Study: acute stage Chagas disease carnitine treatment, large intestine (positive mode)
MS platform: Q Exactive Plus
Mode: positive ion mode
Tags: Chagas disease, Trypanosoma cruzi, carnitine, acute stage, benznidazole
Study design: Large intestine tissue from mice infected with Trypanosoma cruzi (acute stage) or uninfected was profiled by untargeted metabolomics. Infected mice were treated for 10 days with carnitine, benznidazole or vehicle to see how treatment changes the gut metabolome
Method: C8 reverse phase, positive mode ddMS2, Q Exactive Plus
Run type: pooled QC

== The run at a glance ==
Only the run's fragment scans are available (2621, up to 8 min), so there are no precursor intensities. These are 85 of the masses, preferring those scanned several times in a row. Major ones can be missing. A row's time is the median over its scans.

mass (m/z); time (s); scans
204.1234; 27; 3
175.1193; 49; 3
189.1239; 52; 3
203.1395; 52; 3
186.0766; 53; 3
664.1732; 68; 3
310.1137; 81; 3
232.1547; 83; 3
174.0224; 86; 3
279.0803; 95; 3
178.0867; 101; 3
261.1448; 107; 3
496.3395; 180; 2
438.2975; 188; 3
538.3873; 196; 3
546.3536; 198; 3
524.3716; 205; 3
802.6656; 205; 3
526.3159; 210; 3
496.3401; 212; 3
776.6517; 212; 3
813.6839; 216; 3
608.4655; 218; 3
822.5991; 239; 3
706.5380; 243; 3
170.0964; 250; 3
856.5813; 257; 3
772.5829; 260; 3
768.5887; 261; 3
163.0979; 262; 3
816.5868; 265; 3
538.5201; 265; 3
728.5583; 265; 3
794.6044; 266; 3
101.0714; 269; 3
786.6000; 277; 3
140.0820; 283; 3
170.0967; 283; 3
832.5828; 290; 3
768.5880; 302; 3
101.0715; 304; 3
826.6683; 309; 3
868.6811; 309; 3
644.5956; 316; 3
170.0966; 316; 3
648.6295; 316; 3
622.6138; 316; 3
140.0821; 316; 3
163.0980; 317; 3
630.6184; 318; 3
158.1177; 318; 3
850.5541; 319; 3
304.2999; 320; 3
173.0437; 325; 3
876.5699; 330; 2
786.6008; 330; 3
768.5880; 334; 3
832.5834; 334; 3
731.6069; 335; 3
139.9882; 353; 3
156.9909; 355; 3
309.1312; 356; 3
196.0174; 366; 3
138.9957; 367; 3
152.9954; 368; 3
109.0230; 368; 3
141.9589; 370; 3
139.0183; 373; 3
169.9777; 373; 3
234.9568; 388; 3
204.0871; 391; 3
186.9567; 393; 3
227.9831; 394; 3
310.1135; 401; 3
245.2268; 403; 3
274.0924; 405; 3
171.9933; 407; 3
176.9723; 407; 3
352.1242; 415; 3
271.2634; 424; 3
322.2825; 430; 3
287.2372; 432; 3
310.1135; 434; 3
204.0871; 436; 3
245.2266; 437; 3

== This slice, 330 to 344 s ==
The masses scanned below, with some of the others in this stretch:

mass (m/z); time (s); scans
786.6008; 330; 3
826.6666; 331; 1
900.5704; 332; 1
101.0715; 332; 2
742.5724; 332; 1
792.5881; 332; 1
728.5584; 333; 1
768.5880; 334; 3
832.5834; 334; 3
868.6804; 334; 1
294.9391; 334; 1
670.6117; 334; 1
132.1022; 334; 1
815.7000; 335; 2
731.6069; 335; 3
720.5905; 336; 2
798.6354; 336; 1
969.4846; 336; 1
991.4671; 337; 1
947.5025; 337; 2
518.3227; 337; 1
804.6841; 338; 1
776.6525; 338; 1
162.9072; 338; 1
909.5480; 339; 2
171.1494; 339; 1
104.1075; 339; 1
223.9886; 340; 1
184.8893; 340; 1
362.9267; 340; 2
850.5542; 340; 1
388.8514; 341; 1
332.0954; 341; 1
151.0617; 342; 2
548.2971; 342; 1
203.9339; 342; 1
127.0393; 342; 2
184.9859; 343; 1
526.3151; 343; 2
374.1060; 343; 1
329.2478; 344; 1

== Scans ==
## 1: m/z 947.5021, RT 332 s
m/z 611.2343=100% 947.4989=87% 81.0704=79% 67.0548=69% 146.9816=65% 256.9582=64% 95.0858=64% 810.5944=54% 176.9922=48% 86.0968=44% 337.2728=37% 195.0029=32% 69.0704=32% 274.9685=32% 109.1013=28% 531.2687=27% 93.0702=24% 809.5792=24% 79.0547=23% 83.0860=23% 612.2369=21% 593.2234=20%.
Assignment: Fragments with one fitting formula: 109.1013 C8H13+, 95.0858 C7H11+, 93.0702 C7H9+, 86.0968 C5H12N+, 83.0860 C6H11+, 81.0704 C6H9+, 79.0547 C6H7+, 69.0704 C5H9+, 67.0548 C5H7+.

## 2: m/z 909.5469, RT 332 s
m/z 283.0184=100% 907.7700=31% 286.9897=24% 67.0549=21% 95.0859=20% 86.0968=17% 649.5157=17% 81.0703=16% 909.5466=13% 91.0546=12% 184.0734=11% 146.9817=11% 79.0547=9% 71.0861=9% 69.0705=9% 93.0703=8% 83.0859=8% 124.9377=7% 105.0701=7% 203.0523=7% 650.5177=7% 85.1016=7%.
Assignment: Fragments with one fitting formula: 105.0701 C8H9+, 95.0859 C7H11+, 93.0703 C7H9+, 91.0546 C7H7+, 86.0968 C5H12N+, 85.1016 C6H13+, 83.0859 C6H11+, 81.0703 C6H9+, 79.0547 C6H7+, 71.0861 C5H11+, 69.0705 C5H9+, 67.0549 C5H7+.

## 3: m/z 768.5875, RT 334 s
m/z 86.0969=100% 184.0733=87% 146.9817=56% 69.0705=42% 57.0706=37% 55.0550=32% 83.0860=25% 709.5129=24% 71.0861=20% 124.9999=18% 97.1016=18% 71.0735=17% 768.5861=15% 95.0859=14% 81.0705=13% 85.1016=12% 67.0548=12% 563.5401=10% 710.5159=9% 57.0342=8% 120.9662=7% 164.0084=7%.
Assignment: Best ion formula, uncertain: C44H83NO7P+. Class: Glycerophospholipids.
Fragment ions: 55.0550: C4H7+ | 57.0342: C3H5O+ | 57.0706: C4H9+ | 67.0548: C5H7+ | 69.0705: C5H9+ | 71.0861: C5H11+ | 81.0705: C6H9+ | 83.0860: C6H11+ | 85.1016: C6H13+ | 86.0969: C5H12N+ | 95.0859: C7H11+ | 97.1016: C7H13+ | 124.9999: C2H6O4P+ | 184.0733: C5H15NO4P+ | 563.5401: C37H71O3+ | 768.5861: C44H83NO7P+ (precursor)

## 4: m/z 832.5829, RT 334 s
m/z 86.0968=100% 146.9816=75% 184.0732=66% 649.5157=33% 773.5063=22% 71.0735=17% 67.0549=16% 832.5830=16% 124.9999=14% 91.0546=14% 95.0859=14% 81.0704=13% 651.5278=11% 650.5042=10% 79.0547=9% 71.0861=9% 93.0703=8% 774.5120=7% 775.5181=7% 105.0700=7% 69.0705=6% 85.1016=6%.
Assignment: Best ion formula, uncertain: C46H84NNaO8P+.
Fragment ions: 67.0549: C5H7+ | 69.0705: C5H9+ | 71.0861: C5H11+ | 79.0547: C6H7+ | 81.0704: C6H9+ | 85.1016: C6H13+ | 86.0968: C5H12N+ | 91.0546: C7H7+ | 93.0703: C7H9+ | 95.0859: C7H11+ | 105.0700: C8H9+ | 146.9816: C2H5NaO4P+ | 832.5830: C46H84NNaO8P+ (precursor)

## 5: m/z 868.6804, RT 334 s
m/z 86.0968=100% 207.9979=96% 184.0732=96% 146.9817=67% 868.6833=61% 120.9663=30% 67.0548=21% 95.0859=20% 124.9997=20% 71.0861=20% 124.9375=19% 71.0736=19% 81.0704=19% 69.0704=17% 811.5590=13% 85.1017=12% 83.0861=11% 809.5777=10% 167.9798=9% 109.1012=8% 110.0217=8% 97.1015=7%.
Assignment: Likely formula C50H94NO8P ([M+H]+, ion C50H95NO8P+). This scan alone may not settle the call.
Fragment ions: 67.0548: C5H7+ | 69.0704: C5H9+ | 71.0861: C5H11+ | 81.0704: C6H9+ | 83.0861: C6H11+ | 85.1017: C6H13+ | 86.0968: C5H12N+ | 95.0859: C7H11+ | 97.1015: C7H13+ | 109.1012: C8H13+ | 124.9997: C2H6O4P+ | 184.0732: C5H15NO4P+ | 868.6833: C50H95NO8P+ (precursor)

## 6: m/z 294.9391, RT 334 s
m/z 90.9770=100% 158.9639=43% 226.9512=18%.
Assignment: Reads as salt cluster ion.

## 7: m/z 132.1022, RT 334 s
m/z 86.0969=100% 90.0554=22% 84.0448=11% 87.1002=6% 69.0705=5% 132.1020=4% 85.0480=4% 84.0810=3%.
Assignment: Tentatively Leucine, CC(C)CC(N)C(=O)O or a related isomer (C6H13NO2, [M+H]+). Class: Carboxylic acids and derivatives.
Fragment ions: 69.0705: C5H9+ (CH5NO2 lost) | 84.0448: C4H6NO+ | 86.0969: C5H12N+ (CH2O2 lost) | 90.0554: C3H8NO2+ (C3H6 lost) | 132.1020: C6H14NO2+ (precursor)

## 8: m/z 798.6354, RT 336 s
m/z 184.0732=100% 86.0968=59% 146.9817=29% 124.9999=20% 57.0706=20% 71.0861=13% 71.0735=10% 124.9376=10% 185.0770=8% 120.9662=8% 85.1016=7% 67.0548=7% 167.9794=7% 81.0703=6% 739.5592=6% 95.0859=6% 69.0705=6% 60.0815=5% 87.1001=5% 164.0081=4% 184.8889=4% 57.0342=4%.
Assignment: Probably PC O-38:3, C46H88NO7P, as [M+H]+. This scan alone may not settle the call.
Fragment ions: 57.0342: C3H5O+ | 57.0706: C4H9+ | 60.0815: C3H10N+ | 67.0548: C5H7+ | 69.0705: C5H9+ | 71.0861: C5H11+ | 81.0703: C6H9+ | 85.1016: C6H13+ | 86.0968: C5H12N+ | 95.0859: C7H11+ | 124.9999: C2H6O4P+ | 184.0732: C5H15NO4P+

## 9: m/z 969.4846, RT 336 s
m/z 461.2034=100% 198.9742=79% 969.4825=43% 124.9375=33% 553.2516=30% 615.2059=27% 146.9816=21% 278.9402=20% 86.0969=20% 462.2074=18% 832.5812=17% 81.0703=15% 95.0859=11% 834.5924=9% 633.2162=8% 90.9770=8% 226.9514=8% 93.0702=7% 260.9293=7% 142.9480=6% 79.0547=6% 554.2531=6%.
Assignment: Fragments with one fitting formula: 95.0859 C7H11+, 93.0702 C7H9+, 86.0969 C5H12N+, 81.0703 C6H9+, 79.0547 C6H7+. Possible markers: 86.0969 (leucine or isoleucine immonium).

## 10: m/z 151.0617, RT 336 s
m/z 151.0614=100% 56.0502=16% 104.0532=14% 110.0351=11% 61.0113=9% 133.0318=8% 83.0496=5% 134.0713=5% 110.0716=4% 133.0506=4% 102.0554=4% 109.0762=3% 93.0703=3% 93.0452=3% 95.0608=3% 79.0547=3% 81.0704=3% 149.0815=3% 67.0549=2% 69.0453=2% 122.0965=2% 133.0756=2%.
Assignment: Composition C6H7N4O+; not identified further.

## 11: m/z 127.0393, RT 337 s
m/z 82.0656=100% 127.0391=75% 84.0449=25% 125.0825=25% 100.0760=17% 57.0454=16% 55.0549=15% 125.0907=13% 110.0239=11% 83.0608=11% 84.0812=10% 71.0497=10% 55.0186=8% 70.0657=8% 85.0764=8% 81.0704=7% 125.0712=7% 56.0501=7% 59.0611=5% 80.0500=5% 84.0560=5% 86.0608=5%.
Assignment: Best ion formula, uncertain: C6H7O3+. This scan alone may not settle the call. Some main peaks are unassigned, so the spectrum may be mixed.

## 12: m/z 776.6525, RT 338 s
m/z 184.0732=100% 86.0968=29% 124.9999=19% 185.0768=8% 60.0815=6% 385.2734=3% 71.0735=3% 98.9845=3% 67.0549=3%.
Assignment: Probably PC O-36:0, C44H90NO7P, as [M+H]+.
Fragment ions: 60.0815: C3H10N+ | 86.0968: C5H12N+ | 124.9999: C2H6O4P+ | 184.0732: C5H15NO4P+

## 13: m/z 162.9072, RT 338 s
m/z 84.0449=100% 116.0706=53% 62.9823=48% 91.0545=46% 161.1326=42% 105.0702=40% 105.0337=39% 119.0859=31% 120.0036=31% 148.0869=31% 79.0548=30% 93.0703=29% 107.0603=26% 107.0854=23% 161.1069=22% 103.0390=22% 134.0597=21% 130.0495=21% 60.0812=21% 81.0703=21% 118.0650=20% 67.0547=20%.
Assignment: Not annotated.

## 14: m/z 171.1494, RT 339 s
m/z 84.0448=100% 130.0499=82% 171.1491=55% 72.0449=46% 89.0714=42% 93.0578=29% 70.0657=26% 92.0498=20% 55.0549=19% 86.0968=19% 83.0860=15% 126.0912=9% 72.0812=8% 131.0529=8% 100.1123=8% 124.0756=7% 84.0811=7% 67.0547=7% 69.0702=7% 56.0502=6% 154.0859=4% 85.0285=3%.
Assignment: Best ion formula, uncertain: C9H19N2O+.
Fragment ions: 55.0549: C4H7+ (C5H12N2O lost) | 56.0502: C3H6N+ (C6H13NO lost) | 67.0547: C5H7+ (C4H12N2O lost) | 69.0702: C5H9+ (C4H10N2O lost) | 70.0657: C4H8N+ (C5H11NO lost) | 72.0449: C3H6NO+ (C6H13N lost) | 72.0812: C4H10N+ (C5H9NO lost) | 83.0860: C6H11+ (C3H8N2O lost) | 84.0448: C4H6NO+ (C5H13N lost) | 84.0811: C5H10N+ (C4H9NO lost) | 86.0968: C5H12N+ (C4H7NO lost) | 89.0714: C3H9N2O+ (C6H10 lost) | 92.0498: C6H6N+ | 93.0578: C6H7N+• | 100.1123: C6H14N+ (C3H5NO lost) | 126.0912: C7H12NO+ (C2H7N lost) | 171.1491: C9H19N2O+ (precursor)

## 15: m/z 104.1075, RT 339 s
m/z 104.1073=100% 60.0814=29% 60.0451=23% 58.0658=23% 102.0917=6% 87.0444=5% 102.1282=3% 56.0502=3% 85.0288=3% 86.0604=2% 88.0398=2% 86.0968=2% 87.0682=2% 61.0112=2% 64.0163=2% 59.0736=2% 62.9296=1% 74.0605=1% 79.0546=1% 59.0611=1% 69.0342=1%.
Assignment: Best ion formula, uncertain: C5H14NO+. Possibly formed in the source.
Fragment ions: 56.0502: C3H6N+ | 58.0658: C3H8N+ (C2H6O lost) | 60.0451: C2H6NO+ (C3H8 lost) | 60.0814: C3H10N+ (C2H4O lost) | 74.0605: C3H8NO+ (C2H6 lost) | 86.0968: C5H12N+ (H2O lost) | 104.1073: C5H14NO+ (precursor)

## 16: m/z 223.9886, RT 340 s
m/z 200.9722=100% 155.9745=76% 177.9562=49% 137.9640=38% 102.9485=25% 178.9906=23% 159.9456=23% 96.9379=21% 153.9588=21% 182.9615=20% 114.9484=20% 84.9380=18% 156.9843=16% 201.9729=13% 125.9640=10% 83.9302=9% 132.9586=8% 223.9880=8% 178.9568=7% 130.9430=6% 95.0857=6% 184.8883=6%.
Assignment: Reads as inorganic or metal-containing ion.

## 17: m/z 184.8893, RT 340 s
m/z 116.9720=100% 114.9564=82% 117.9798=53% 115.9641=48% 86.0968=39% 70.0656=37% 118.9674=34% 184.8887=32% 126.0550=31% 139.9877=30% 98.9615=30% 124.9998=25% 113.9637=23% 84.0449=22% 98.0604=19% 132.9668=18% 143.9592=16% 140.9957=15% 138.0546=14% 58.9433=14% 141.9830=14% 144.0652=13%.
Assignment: Unassigned.

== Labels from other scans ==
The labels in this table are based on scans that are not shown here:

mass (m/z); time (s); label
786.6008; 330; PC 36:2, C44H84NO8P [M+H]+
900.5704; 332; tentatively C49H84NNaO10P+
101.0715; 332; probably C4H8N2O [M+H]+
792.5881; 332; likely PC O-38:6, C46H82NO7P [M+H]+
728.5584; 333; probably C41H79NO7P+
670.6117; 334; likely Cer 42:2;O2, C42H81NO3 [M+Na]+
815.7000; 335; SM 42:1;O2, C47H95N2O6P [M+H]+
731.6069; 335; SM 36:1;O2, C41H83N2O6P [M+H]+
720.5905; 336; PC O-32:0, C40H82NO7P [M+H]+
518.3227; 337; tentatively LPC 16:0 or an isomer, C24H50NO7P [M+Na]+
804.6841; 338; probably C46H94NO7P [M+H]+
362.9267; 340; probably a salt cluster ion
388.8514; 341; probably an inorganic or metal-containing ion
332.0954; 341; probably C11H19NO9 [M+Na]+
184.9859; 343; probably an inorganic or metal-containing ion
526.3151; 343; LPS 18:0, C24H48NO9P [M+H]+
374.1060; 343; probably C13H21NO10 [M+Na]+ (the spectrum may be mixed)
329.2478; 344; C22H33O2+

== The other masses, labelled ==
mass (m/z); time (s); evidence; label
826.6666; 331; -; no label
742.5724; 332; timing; probably [M+Na]+ of the molecule that gives 720.5905 (PC O-32:0)
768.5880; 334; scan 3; tentatively C44H83NO7P+
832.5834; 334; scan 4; tentatively C46H84NNaO8P+
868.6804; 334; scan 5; probably C50H94NO8P [M+H]+
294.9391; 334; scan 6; probably a salt cluster ion
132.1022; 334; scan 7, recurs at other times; tentatively Leucine or an isomer, C6H13NO2 [M+H]+ (perhaps background, or a peak's tail)
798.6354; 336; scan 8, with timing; likely PC O-38:3, C46H88NO7P [M+H]+, though it may just be [M+Na]+ of the molecule that gives 776.6525 (likely PC O-36:0)
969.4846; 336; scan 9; no label
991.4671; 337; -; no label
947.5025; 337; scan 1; no label
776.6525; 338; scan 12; likely PC O-36:0, C44H90NO7P [M+H]+
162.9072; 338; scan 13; no label
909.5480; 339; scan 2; no label
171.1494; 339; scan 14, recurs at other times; tentatively C9H19N2O+ (perhaps background, or a peak's tail)
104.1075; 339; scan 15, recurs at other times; tentatively C5H14NO+ (perhaps background, or a peak's tail)
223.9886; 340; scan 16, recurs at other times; probably an inorganic or metal-containing ion (perhaps background, or a peak's tail)
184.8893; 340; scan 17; no label
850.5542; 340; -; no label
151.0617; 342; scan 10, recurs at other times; probably C6H7N4O+ (perhaps background, or a peak's tail)
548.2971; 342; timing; probably [M+Na]+ of the molecule that gives 526.3151 (LPS 18:0)
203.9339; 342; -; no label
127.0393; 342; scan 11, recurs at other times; tentatively C6H7O3+ (the spectrum may be mixed) (perhaps background, or a peak's tail)

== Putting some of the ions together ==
- At 336 s, 2 masses probably come from one molecule, PC O-32:0 (C40H82NO7P): 720.5905 [M+H]+ and 742.5724 [M+Na]+.
- At 343 s, 2 masses probably come from one molecule, LPS 18:0 (C24H48NO9P): 526.3151 [M+H]+ and 548.2971 [M+Na]+.